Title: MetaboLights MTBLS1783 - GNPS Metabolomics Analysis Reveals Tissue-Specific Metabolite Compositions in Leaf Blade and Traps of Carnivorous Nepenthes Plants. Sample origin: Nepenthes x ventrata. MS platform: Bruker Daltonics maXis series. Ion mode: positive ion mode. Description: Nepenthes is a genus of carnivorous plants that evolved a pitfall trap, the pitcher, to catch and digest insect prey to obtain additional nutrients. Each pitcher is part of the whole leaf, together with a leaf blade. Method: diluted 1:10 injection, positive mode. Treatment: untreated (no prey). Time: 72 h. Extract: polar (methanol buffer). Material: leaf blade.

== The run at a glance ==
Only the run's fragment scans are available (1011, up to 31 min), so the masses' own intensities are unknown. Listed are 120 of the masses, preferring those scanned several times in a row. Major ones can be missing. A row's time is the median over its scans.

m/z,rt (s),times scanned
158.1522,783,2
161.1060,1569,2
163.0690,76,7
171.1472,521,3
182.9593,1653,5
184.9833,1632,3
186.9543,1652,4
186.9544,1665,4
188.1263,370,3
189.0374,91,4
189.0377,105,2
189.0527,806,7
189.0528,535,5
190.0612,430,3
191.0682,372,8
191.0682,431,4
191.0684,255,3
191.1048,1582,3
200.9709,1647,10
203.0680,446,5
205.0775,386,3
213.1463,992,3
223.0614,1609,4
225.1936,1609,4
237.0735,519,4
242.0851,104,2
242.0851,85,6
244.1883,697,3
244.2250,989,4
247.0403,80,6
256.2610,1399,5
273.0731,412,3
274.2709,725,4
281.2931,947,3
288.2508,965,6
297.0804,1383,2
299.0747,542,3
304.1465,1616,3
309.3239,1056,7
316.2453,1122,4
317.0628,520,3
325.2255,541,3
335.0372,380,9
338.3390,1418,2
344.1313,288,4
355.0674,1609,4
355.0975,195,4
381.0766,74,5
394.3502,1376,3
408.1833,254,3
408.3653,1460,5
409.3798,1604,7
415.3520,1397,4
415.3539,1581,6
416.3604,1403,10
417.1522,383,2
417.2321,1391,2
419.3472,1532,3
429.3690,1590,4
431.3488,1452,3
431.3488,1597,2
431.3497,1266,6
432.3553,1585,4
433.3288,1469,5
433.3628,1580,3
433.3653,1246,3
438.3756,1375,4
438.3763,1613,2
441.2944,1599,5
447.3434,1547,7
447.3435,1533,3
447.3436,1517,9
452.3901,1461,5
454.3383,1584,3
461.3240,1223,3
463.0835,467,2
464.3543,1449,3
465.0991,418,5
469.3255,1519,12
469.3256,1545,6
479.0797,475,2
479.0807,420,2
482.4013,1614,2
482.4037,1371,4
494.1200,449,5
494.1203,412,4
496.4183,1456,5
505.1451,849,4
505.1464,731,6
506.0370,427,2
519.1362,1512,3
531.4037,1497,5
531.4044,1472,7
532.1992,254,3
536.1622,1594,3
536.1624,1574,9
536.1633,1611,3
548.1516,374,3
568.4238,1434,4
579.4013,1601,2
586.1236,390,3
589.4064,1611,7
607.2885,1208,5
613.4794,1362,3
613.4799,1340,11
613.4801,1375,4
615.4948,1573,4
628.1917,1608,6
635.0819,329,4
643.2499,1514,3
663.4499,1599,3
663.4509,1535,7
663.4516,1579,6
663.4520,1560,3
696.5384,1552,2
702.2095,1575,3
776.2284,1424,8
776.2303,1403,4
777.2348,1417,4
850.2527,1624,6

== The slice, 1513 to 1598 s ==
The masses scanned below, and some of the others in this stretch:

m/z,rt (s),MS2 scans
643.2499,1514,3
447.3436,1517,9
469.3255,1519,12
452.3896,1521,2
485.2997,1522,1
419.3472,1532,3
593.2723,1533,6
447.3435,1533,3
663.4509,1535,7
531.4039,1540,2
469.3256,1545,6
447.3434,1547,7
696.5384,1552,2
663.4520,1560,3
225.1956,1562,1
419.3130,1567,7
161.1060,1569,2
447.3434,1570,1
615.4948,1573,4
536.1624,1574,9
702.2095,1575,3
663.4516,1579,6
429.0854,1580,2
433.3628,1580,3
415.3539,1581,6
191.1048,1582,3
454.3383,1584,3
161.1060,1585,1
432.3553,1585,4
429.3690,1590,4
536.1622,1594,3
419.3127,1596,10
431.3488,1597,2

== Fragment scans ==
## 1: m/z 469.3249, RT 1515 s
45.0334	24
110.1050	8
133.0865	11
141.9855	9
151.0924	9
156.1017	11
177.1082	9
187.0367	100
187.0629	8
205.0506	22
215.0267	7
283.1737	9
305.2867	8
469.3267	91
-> Tentative composition C28H46NaO4+. Another ion of the same compound would help confirm this.
Peaks:
  45.0334 C2H5O+
  187.0367 C9H8NaO3+
  469.3267 C28H46NaO4+ precursor

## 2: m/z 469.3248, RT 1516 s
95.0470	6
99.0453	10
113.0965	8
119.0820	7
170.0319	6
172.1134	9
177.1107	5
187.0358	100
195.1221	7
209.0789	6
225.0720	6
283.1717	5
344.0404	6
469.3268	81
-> Tentative composition C28H46NaO4+. Another ion of the same compound would help confirm this.
Peaks:
  95.0470 C4H8NaO+
  113.0965 C7H13O+
  187.0358 C9H8NaO3+
  469.3268 C28H46NaO4+ precursor

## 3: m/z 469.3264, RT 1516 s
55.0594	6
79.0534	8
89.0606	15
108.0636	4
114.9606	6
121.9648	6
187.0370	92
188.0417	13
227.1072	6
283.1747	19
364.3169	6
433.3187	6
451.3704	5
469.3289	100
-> Tentative composition C30H45O4+. A better scan would help confirm this. Much of the strong signal is not assigned to this ion.

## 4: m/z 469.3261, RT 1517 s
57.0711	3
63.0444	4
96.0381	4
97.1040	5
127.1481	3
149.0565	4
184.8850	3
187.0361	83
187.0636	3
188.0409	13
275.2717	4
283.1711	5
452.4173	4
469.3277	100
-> Tentative composition C30H45O4+. A better scan would help confirm this.

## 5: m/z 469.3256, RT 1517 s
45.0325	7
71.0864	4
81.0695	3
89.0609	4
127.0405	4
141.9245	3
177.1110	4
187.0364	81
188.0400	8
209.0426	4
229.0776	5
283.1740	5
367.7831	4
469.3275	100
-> Tentative composition C30H45O4+. A better scan would help confirm this.

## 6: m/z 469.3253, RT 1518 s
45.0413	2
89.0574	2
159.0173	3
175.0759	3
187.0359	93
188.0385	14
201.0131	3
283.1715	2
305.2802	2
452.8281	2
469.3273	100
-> Tentative composition C30H45O4+. A better scan would help confirm this. Much of the strong signal is not assigned to this ion.

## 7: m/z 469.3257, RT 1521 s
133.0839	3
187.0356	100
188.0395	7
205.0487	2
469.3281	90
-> Tentative composition C30H45O4+. A better scan would help confirm this. Much of the strong signal is not assigned to this ion.

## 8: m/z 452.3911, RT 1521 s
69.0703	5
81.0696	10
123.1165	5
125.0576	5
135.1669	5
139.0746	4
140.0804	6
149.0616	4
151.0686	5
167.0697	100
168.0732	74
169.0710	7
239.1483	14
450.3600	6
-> Small ions: 123.1165 C9H15+, 81.0696 C6H9+.

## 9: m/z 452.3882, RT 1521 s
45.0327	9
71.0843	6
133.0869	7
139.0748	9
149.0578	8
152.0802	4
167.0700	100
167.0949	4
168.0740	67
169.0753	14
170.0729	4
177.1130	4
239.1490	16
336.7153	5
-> Small ions: 71.0843 C5H11+, 45.0327 C2H5O+.

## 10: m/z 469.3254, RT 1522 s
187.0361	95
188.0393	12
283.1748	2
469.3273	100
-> Tentative composition C30H45O4+. A better scan would help confirm this. Much of the strong signal is not assigned to this ion.

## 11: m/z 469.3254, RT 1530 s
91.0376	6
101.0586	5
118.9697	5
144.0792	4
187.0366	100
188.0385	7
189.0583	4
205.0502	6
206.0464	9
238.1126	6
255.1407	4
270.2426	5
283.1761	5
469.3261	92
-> Tentative composition C30H45O4+. A better scan would help confirm this. Much of the strong signal is not assigned to this ion.

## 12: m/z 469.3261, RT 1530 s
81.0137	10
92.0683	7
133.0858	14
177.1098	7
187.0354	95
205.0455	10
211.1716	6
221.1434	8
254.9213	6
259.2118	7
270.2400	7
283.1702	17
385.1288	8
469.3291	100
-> Tentative composition C30H45O4+. A better scan would help confirm this.

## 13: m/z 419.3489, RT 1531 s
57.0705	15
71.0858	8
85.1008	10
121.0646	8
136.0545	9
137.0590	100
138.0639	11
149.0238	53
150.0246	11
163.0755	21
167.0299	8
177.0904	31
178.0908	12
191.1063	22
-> Likely formula C27H46O3 ([M+H]+, ion C27H47O3+). Likely class: Prenol lipids.
Peaks:
  57.0705 C4H9+
  71.0858 C5H11+
  85.1008 C6H13+
  121.0646 C8H9O+
  137.0590 C8H9O2+
  163.0755 C10H11O2+
  177.0904 C11H13O2+
  191.1063 C12H15O2+
Candidates for C27H46O3 [M+H]+, with the chance of each:
  Cc1cc(O)cc2c1OC(C)(CCCC(C)CCCC(C)CCCC(C)CO)CC2: 0.10
  none of these: 0.90

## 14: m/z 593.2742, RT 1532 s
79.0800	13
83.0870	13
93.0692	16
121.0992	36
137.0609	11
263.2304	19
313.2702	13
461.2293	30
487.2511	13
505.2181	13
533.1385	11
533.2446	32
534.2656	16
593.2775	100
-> Tentative composition C35H37N4O5+. A better scan would help confirm this.

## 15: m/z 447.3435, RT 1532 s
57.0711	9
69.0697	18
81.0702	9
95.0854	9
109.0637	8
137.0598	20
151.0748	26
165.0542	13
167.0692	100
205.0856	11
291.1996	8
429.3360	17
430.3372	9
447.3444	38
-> Ion formula C28H47O4+; adduct and structure open.
Peaks:
  69.0697 C5H9+
  81.0702 C6H9+
  95.0854 C7H11+
  109.0637 C7H9O+
  137.0598 C8H9O2+
  151.0748 C9H11O2+
  165.0542 C9H9O3+
  167.0692 C9H11O3+
  205.0856 C12H13O3+
  429.3360 C28H45O3+
  447.3444 C28H47O4+ precursor

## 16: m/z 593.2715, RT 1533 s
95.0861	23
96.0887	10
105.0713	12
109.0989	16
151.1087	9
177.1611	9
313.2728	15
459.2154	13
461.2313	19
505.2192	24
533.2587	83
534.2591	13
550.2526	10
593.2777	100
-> Tentative composition C35H37N4O5+. A better scan would help confirm this.

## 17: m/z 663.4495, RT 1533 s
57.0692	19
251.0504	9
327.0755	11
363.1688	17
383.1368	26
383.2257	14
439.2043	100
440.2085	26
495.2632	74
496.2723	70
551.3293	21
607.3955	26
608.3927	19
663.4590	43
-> C42H63O4P, [M+H]+: Tris(2,4-di-tert-butylphenyl)phosphate or an isomer (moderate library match). CC(C)(C)c1ccc(OP(=O)(Oc2ccc(C(C)(C)C)cc2C(C)(C)C)Oc2ccc(C(C)(C)C)cc2C(C)(C)C)c(C(C)(C)C)c1. Belongs to Organic acids and derivatives / Organic phosphoric acids and derivatives.
Peaks:
  327.0755 C18H16O4P+
  439.2043 C26H32O4P+
  495.2632 C30H40O4P+
  496.2723 C30H41O4P+•
  551.3293 C34H48O4P+
  663.4590 C42H64O4P+ precursor

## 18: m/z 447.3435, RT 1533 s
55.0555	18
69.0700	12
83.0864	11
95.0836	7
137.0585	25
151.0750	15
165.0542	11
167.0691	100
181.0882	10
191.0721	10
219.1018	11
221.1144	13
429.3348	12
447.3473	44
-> Ion formula C28H47O4+; adduct and structure open.
Peaks:
  69.0700 C5H9+
  83.0864 C6H11+
  137.0585 C8H9O2+
  151.0750 C9H11O2+
  165.0542 C9H9O3+
  167.0691 C9H11O3+
  219.1018 C13H15O3+
  429.3348 C28H45O3+
  447.3473 C28H47O4+ precursor

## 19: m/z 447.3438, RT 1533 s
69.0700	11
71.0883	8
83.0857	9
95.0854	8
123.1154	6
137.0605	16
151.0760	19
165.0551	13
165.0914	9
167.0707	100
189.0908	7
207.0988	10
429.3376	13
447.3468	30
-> Ion formula C28H47O4+; adduct and structure open.
Peaks:
  69.0700 C5H9+
  83.0857 C6H11+
  95.0854 C7H11+
  123.1154 C9H15+
  137.0605 C8H9O2+
  151.0760 C9H11O2+
  165.0551 C9H9O3+
  165.0914 C10H13O2+
  167.0707 C9H11O3+
  189.0908 C12H13O2+
  429.3376 C28H45O3+
  447.3468 C28H47O4+ precursor

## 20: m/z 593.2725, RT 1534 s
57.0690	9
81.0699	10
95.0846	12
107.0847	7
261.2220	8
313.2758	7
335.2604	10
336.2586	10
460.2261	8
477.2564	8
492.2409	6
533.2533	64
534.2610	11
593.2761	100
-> Tentative composition C35H37N4O5+. A better scan would help confirm this.
Peaks:
  57.0690 C4H9+
  81.0699 C6H9+
  95.0846 C7H11+
  107.0847 C8H11+
  460.2261 C32H30NO2+
  477.2564 C32H33N2O2+
  533.2533 C33H33N4O3+
  593.2761 C35H37N4O5+ precursor

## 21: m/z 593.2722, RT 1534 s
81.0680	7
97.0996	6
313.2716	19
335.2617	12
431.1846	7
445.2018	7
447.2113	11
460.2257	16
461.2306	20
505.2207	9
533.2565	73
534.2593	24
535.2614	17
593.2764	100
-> Tentative composition C35H37N4O5+. A better scan would help confirm this.
Peaks:
  447.2113 C26H29N3O4+•
  505.2207 C31H29N4O3+
  533.2565 C33H33N4O3+
  535.2614 C34H35N2O4+
  593.2764 C35H37N4O5+ precursor

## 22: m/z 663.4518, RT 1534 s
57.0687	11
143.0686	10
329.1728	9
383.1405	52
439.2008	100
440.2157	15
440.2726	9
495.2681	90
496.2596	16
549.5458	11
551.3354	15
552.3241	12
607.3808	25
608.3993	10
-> Likely Tris(2,4-di-tert-butylphenyl)phosphate, CC(C)(C)c1ccc(OP(=O)(Oc2ccc(C(C)(C)C)cc2C(C)(C)C)Oc2ccc(C(C)(C)C)cc2C(C)(C)C)c(C(C)(C)C)c1 or a close isomer (C42H63O4P, [M+H]+). Likely class: Organic phosphoric acids and derivatives.
Peaks:
  57.0687 C4H9+
  383.1405 C22H24O4P+
  439.2008 C26H32O4P+
  495.2681 C30H40O4P+
  608.3993 C38H57O4P+•
Candidates for C42H63O4P [M+H]+, with the chance of each:
  Tris(2,4-di-tert-butylphenyl)phosphate, CC(C)(C)c1ccc(OP(=O)(Oc2ccc(C(C)(C)C)cc2C(C)(C)C)Oc2ccc(C(C)(C)C)cc2C(C)(C)C)c(C(C)(C)C)c1: 0.31
  none of these: 0.69

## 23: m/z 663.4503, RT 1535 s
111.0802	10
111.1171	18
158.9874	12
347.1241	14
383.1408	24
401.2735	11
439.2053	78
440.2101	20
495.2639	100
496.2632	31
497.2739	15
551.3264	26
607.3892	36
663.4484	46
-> Formula C42H63O4P, ion [M+H]+. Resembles Tris(2,4-di-tert-butylphenyl)phosphate (CC(C)(C)c1ccc(OP(=O)(Oc2ccc(C(C)(C)C)cc2C(C)(C)C)Oc2ccc(C(C)(C)C)cc2C(C)(C)C)c(C(C)(C)C)c1) but not peak for peak; possibly an isomer. Belongs to Organic phosphoric acids and derivatives.
Peaks:
  383.1408 C22H24O4P+
  439.2053 C26H32O4P+
  495.2639 C30H40O4P+
  551.3264 C34H48O4P+
  607.3892 C38H56O4P+
  663.4484 C42H64O4P+ precursor

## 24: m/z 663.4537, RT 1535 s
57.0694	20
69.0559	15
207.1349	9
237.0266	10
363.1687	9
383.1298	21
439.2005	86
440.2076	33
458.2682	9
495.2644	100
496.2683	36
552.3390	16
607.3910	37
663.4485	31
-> Likely Tris(2,4-di-tert-butylphenyl)phosphate, CC(C)(C)c1ccc(OP(=O)(Oc2ccc(C(C)(C)C)cc2C(C)(C)C)Oc2ccc(C(C)(C)C)cc2C(C)(C)C)c(C(C)(C)C)c1 or a close isomer (C42H63O4P, [M+H]+).
Peaks:
  57.0694 C4H9+
  363.1687 C20H28O4P+
  439.2005 C26H32O4P+
  440.2076 C26H33O4P+•
  495.2644 C30H40O4P+
  552.3390 C34H49O4P+•
  607.3910 C38H56O4P+
  663.4485 C42H64O4P+ precursor
Candidates for C42H63O4P [M+H]+, with the chance of each:
  Tris(2,4-di-tert-butylphenyl)phosphate, CC(C)(C)c1ccc(OP(=O)(Oc2ccc(C(C)(C)C)cc2C(C)(C)C)Oc2ccc(C(C)(C)C)cc2C(C)(C)C)c(C(C)(C)C)c1: 0.39
  tris(3,5-ditert-butylphenyl) phosphate, CC(C)(C)c1cc(OP(=O)(Oc2cc(C(C)(C)C)cc(C(C)(C)C)c2)Oc2cc(C(C)(C)C)cc(C(C)(C)C)c2)cc(C(C)(C)C)c1: 0.06
  tris(3,4-ditert-butylphenyl) phosphate, CC(C)(C)c1ccc(OP(=O)(Oc2ccc(C(C)(C)C)c(C(C)(C)C)c2)Oc2ccc(C(C)(C)C)c(C(C)(C)C)c2)cc1C(C)(C)C: 0.06
  tris(2,5-ditert-butylphenyl) phosphate, CC(C)(C)c1ccc(C(C)(C)C)c(OP(=O)(Oc2cc(C(C)(C)C)ccc2C(C)(C)C)Oc2cc(C(C)(C)C)ccc2C(C)(C)C)c1: 0.05
  tris(2,6-ditert-butylphenyl) phosphate, CC(C)(C)c1cccc(C(C)(C)C)c1OP(=O)(Oc1c(C(C)(C)C)cccc1C(C)(C)C)Oc1c(C(C)(C)C)cccc1C(C)(C)C: 0.05
  none of these: 0.39

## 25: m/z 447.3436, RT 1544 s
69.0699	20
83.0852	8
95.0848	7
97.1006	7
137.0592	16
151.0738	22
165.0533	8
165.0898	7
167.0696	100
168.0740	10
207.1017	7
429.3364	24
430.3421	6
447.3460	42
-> Ion formula C28H47O4+; adduct and structure open.
Peaks:
  69.0699 C5H9+
  83.0852 C6H11+
  95.0848 C7H11+
  97.1006 C7H13+
  137.0592 C8H9O2+
  151.0738 C9H11O2+
  165.0533 C9H9O3+
  165.0898 C10H13O2+
  167.0696 C9H11O3+
  207.1017 C12H15O3+
  429.3364 C28H45O3+
  447.3460 C28H47O4+ precursor

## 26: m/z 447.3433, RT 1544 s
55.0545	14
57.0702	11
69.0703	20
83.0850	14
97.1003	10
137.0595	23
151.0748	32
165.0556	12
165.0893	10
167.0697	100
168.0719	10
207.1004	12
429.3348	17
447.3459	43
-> Ion formula C28H47O4+; adduct and structure open.
Peaks:
  55.0545 C4H7+
  57.0702 C4H9+
  69.0703 C5H9+
  83.0850 C6H11+
  97.1003 C7H13+
  137.0595 C8H9O2+
  151.0748 C9H11O2+
  165.0556 C9H9O3+
  167.0697 C9H11O3+
  207.1004 C12H15O3+
  429.3348 C28H45O3+
  447.3459 C28H47O4+ precursor

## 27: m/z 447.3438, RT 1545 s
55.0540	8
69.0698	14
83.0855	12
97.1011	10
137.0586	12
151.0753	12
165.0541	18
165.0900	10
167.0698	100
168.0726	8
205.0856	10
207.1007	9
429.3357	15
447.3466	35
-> Ion formula C28H47O4+; adduct and structure open.
Peaks:
  55.0540 C4H7+
  69.0698 C5H9+
  83.0855 C6H11+
  97.1011 C7H13+
  137.0586 C8H9O2+
  151.0753 C9H11O2+
  165.0541 C9H9O3+
  165.0900 C10H13O2+
  167.0698 C9H11O3+
  205.0856 C12H13O3+
  207.1007 C12H15O3+
  429.3357 C28H45O3+
  447.3466 C28H47O4+ precursor

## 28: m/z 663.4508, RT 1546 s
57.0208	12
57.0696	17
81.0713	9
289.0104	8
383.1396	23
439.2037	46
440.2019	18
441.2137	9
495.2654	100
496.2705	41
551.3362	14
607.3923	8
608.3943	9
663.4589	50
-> [M+H]+ of C42H63O4P. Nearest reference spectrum Tris(2,4-di-tert-butylphenyl)phosphate, CC(C)(C)c1ccc(OP(=O)(Oc2ccc(C(C)(C)C)cc2C(C)(C)C)Oc2ccc(C(C)(C)C)cc2C(C)(C)C)c(C(C)(C)C)c1; the fit is partial, so an isomer is as likely. Compound class: Organic acids and derivatives > Organic phosphoric acids and derivatives.
Peaks:
  383.1396 C22H24O4P+
  439.2037 C26H32O4P+
  495.2654 C30H40O4P+
  607.3923 C38H56O4P+
  663.4589 C42H64O4P+ precursor

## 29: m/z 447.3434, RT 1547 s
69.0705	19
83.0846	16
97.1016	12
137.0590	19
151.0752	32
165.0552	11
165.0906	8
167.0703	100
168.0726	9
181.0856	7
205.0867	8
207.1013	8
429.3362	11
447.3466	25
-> Ion formula C28H47O4+; adduct and structure open.
Peaks:
  69.0705 C5H9+
  83.0846 C6H11+
  97.1016 C7H13+
  137.0590 C8H9O2+
  151.0752 C9H11O2+
  165.0552 C9H9O3+
  165.0906 C10H13O2+
  167.0703 C9H11O3+
  181.0856 C10H13O3+
  205.0867 C12H13O3+
  207.1013 C12H15O3+
  429.3362 C28H45O3+
  447.3466 C28H47O4+ precursor

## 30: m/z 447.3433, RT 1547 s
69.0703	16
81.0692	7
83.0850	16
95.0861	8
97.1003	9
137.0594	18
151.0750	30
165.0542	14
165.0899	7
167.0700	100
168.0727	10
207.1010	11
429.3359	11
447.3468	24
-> Ion formula C28H47O4+; adduct and structure open.
Peaks:
  69.0703 C5H9+
  81.0692 C6H9+
  83.0850 C6H11+
  95.0861 C7H11+
  97.1003 C7H13+
  137.0594 C8H9O2+
  151.0750 C9H11O2+
  165.0542 C9H9O3+
  165.0899 C10H13O2+
  167.0700 C9H11O3+
  207.1010 C12H15O3+
  429.3359 C28H45O3+
  447.3468 C28H47O4+ precursor

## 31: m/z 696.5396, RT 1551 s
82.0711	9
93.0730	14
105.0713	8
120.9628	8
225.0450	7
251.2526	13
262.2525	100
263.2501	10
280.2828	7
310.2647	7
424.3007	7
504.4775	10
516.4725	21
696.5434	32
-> Likely formula C40H73NO8 ([M+H]+, ion C40H74NO8+). Likely class: Sphingolipids.
Peaks:
  262.2525 C18H32N+
  504.4775 C33H62NO2+
  696.5434 C40H74NO8+ precursor

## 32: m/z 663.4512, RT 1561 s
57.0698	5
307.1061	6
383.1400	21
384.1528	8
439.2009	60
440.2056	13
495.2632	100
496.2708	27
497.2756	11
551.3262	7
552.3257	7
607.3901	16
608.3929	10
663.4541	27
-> Level 3: C42H63O4P | [M+H]+ | Tris(2,4-di-tert-butylphenyl)phosphate or isomer | CC(C)(C)c1ccc(OP(=O)(Oc2ccc(C(C)(C)C)cc2C(C)(C)C)Oc2ccc(C(C)(C)C)cc2C(C)(C)C)c(C(C)(C)C)c1. Class: Organic acids and derivatives > Organic phosphoric acids and derivatives.
Peaks:
  383.1400 C22H24O4P+
  439.2009 C26H32O4P+
  495.2632 C30H40O4P+
  496.2708 C30H41O4P+•
  551.3262 C34H48O4P+
  607.3901 C38H56O4P+
  608.3929 C38H57O4P+•
  663.4541 C42H64O4P+ precursor

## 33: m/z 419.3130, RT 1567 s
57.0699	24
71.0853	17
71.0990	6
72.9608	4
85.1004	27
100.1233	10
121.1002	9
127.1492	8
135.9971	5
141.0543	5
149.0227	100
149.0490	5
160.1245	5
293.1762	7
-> Likely formula C26H42O4 ([M+H]+, ion C26H43O4+). Likely class: Benzene and substituted derivatives.
Peaks:
  57.0699 C4H9+
  71.0853 C5H11+
  85.1004 C6H13+
  121.1002 C9H13+
  141.0543 C7H9O3+
  149.0227 C8H5O3+
  293.1762 C17H25O4+
Candidates for C26H42O4 [M+H]+, with the chance of each:
  Diisononyl phthalate, CC(C)CCCCCCOC(=O)c1ccccc1C(=O)OCCCCCCC(C)C: 0.20
  Bis(3,5,5-trimethylhexyl) phthalate, CC(CCOC(=O)c1ccccc1C(=O)OCCC(C)CC(C)(C)C)CC(C)(C)C: 0.08
  bis(7-methyloctan-2-yl) benzene-1,3-dicarboxylate, CC(C)CCCCC(C)OC(=O)c1cccc(C(=O)OC(C)CCCCC(C)C)c1: 0.07
  bis(3,5,5-trimethylhexyl) benzene-1,4-dicarboxylate, CC(CCOC(=O)c1ccc(C(=O)OCCC(C)CC(C)(C)C)cc1)CC(C)(C)C: 0.04
  Di(2,6-dimethyl-4-heptyl) phthalate, CC(C)CC(CC(C)C)OC(=O)c1ccccc1C(=O)OC(CC(C)C)CC(C)C: 0.03
  none of these: 0.58

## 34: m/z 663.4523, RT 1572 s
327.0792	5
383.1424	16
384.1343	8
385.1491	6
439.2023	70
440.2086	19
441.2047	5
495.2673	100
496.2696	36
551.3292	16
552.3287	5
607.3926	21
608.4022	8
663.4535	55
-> Tentative: Tris(2,4-di-tert-butylphenyl)phosphate (C42H63O4P, [M+H]+), CC(C)(C)c1ccc(OP(=O)(Oc2ccc(C(C)(C)C)cc2C(C)(C)C)Oc2ccc(C(C)(C)C)cc2C(C)(C)C)c(C(C)(C)C)c1, or a close isomer. Compound class: Organic phosphoric acids and derivatives.
Peaks:
  383.1424 C22H24O4P+
  439.2023 C26H32O4P+
  495.2673 C30H40O4P+
  551.3292 C34H48O4P+
  607.3926 C38H56O4P+
  663.4535 C42H64O4P+ precursor

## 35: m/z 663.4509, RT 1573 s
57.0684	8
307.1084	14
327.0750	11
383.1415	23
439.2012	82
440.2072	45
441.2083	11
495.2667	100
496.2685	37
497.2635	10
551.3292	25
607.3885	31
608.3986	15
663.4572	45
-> Level 3: C42H63O4P | [M+H]+ | Tris(2,4-di-tert-butylphenyl)phosphate or isomer | CC(C)(C)c1ccc(OP(=O)(Oc2ccc(C(C)(C)C)cc2C(C)(C)C)Oc2ccc(C(C)(C)C)cc2C(C)(C)C)c(C(C)(C)C)c1. (Organic acids and derivatives > Organic phosphoric acids and derivatives).
Peaks:
  327.0750 C18H16O4P+
  383.1415 C22H24O4P+
  439.2012 C26H32O4P+
  440.2072 C26H33O4P+•
  495.2667 C30H40O4P+
  551.3292 C34H48O4P+
  607.3885 C38H56O4P+
  608.3986 C38H57O4P+•
  663.4572 C42H64O4P+ precursor

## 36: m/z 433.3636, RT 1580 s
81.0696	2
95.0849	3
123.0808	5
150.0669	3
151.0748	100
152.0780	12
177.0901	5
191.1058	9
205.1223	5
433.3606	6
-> Likely formula C28H48O3 ([M+H]+, ion C28H49O3+). Likely class: Prenol lipids.
Peaks:
  123.0808 C8H11O+
  151.0748 C9H11O2+
  177.0901 C11H13O2+
  191.1058 C12H15O2+
  205.1223 C13H17O2+

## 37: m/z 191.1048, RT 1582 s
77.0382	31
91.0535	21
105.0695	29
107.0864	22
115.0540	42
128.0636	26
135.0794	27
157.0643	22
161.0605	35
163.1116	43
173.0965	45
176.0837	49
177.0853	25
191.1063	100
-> Tentative composition C12H15O2+.
Peaks:
  77.0382 C6H5+
  91.0535 C7H7+
  105.0695 C8H9+
  107.0864 C8H11+
  115.0540 C9H7+
  135.0794 C9H11O+
  157.0643 C11H9O+
  161.0605 C10H9O2+
  163.1116 C11H15O+
  173.0965 C12H13O+
  176.0837 C11H12O2+•
  191.1063 C12H15O2+ precursor

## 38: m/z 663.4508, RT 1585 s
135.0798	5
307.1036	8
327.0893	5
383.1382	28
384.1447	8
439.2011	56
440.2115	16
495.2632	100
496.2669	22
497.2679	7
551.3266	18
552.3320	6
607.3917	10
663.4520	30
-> Tentative: Tris(2,4-di-tert-butylphenyl)phosphate (C42H63O4P, [M+H]+), CC(C)(C)c1ccc(OP(=O)(Oc2ccc(C(C)(C)C)cc2C(C)(C)C)Oc2ccc(C(C)(C)C)cc2C(C)(C)C)c(C(C)(C)C)c1, or a close isomer. Compound class: Organic acids and derivatives / Organic phosphoric acids and derivatives.
Peaks:
  383.1382 C22H24O4P+
  439.2011 C26H32O4P+
  440.2115 C26H33O4P+•
  495.2632 C30H40O4P+
  551.3266 C34H48O4P+
  607.3917 C38H56O4P+
  663.4520 C42H64O4P+ precursor

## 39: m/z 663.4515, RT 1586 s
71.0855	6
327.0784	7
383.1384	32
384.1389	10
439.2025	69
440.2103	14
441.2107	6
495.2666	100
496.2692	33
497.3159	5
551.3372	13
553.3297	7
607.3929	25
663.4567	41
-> Level 3: C42H63O4P | [M+H]+ | Tris(2,4-di-tert-butylphenyl)phosphate or isomer | CC(C)(C)c1ccc(OP(=O)(Oc2ccc(C(C)(C)C)cc2C(C)(C)C)Oc2ccc(C(C)(C)C)cc2C(C)(C)C)c(C(C)(C)C)c1. Compound class: Organic acids and derivatives / Organic phosphoric acids and derivatives.
Peaks:
  383.1384 C22H24O4P+
  439.2025 C26H32O4P+
  440.2103 C26H33O4P+•
  495.2666 C30H40O4P+
  607.3929 C38H56O4P+
  663.4567 C42H64O4P+ precursor

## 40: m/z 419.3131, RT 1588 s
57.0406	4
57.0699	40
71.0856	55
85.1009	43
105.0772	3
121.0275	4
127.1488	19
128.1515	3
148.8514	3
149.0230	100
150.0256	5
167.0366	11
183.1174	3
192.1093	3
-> C26H43O4+ fits the precursor's mass; [M+H]+ of C26H42O4. Structure not assigned.
Peaks:
  57.0699 C4H9+
  71.0856 C5H11+
  85.1009 C6H13+
  127.1488 C9H19+
  149.0230 C8H5O3+

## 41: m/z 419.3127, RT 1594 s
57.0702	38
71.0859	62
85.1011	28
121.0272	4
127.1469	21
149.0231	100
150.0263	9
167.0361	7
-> C26H42O4, seen as [M+H]+. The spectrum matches Diisononyl phthalate, CC(C)CCCCCCOC(=O)c1ccccc1C(=O)OCCCCCCC(C)C (MSI level 2). Isomers are not excluded. Class: Benzenoids / Benzene and substituted derivatives.
Peaks:
  57.0702 C4H9+
  71.0859 C5H11+
  85.1011 C6H13+
  121.0272 C7H5O2+
  149.0231 C8H5O3+

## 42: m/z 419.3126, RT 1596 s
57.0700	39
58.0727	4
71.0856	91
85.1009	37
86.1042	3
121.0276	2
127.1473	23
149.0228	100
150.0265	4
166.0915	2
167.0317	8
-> Formula only (level 4): C26H42O4, [M+H]+.
Peaks:
  57.0700 C4H9+
  71.0856 C5H11+
  85.1009 C6H13+
  127.1473 C9H19+
  149.0228 C8H5O3+

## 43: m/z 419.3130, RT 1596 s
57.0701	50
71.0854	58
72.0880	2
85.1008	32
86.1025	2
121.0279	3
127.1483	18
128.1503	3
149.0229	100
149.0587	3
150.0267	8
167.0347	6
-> [M+H]+ of Diisononyl phthalate (C26H42O4); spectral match. CC(C)CCCCCCOC(=O)c1ccccc1C(=O)OCCCCCCC(C)C A positional isomer or stereoisomer could give the same spectrum. Belongs to Benzene and substituted derivatives.
Peaks:
  57.0701 C4H9+
  71.0854 C5H11+
  85.1008 C6H13+
  121.0279 C7H5O2+
  149.0229 C8H5O3+

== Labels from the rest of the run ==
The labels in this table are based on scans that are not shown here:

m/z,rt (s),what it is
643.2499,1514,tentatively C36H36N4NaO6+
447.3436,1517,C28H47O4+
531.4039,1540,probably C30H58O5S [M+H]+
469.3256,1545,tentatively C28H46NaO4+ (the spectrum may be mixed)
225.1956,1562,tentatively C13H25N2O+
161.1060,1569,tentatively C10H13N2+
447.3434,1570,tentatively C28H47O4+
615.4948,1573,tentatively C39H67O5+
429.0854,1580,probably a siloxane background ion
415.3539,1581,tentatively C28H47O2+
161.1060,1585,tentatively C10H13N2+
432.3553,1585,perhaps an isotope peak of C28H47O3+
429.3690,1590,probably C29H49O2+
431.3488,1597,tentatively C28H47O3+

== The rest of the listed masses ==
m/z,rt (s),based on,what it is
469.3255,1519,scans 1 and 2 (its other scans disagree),tentatively C28H46NaO4+
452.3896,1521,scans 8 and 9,not assigned
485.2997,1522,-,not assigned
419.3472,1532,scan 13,probably C27H46O3 [M+H]+
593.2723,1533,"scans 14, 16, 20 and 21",tentatively C35H37N4O5+
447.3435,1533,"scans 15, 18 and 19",C28H47O4+
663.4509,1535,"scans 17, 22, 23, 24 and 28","likely Tris(2,4-di-tert-butylphenyl)phosphate or an isomer, C42H63O4P [M+H]+, usually a lab contaminant"
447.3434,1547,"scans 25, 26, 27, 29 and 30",C28H47O4+
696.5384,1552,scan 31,probably C40H73NO8 [M+H]+
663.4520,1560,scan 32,"tentatively Tris(2,4-di-tert-butylphenyl)phosphate or an isomer, C42H63O4P [M+H]+, usually a lab contaminant"
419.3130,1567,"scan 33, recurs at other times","probably C26H42O4 [M+H]+ (perhaps background, or a peak's tail)"
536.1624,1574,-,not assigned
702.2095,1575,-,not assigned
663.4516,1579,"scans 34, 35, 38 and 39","tentatively Tris(2,4-di-tert-butylphenyl)phosphate or an isomer, C42H63O4P [M+H]+, usually a lab contaminant"
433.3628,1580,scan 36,probably C28H48O3 [M+H]+
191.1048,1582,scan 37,tentatively C12H15O2+
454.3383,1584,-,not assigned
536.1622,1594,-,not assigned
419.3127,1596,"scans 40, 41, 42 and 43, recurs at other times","putatively Diisononyl phthalate or an isomer, C26H42O4 [M+H]+, usually a lab contaminant (perhaps background, or a peak's tail)"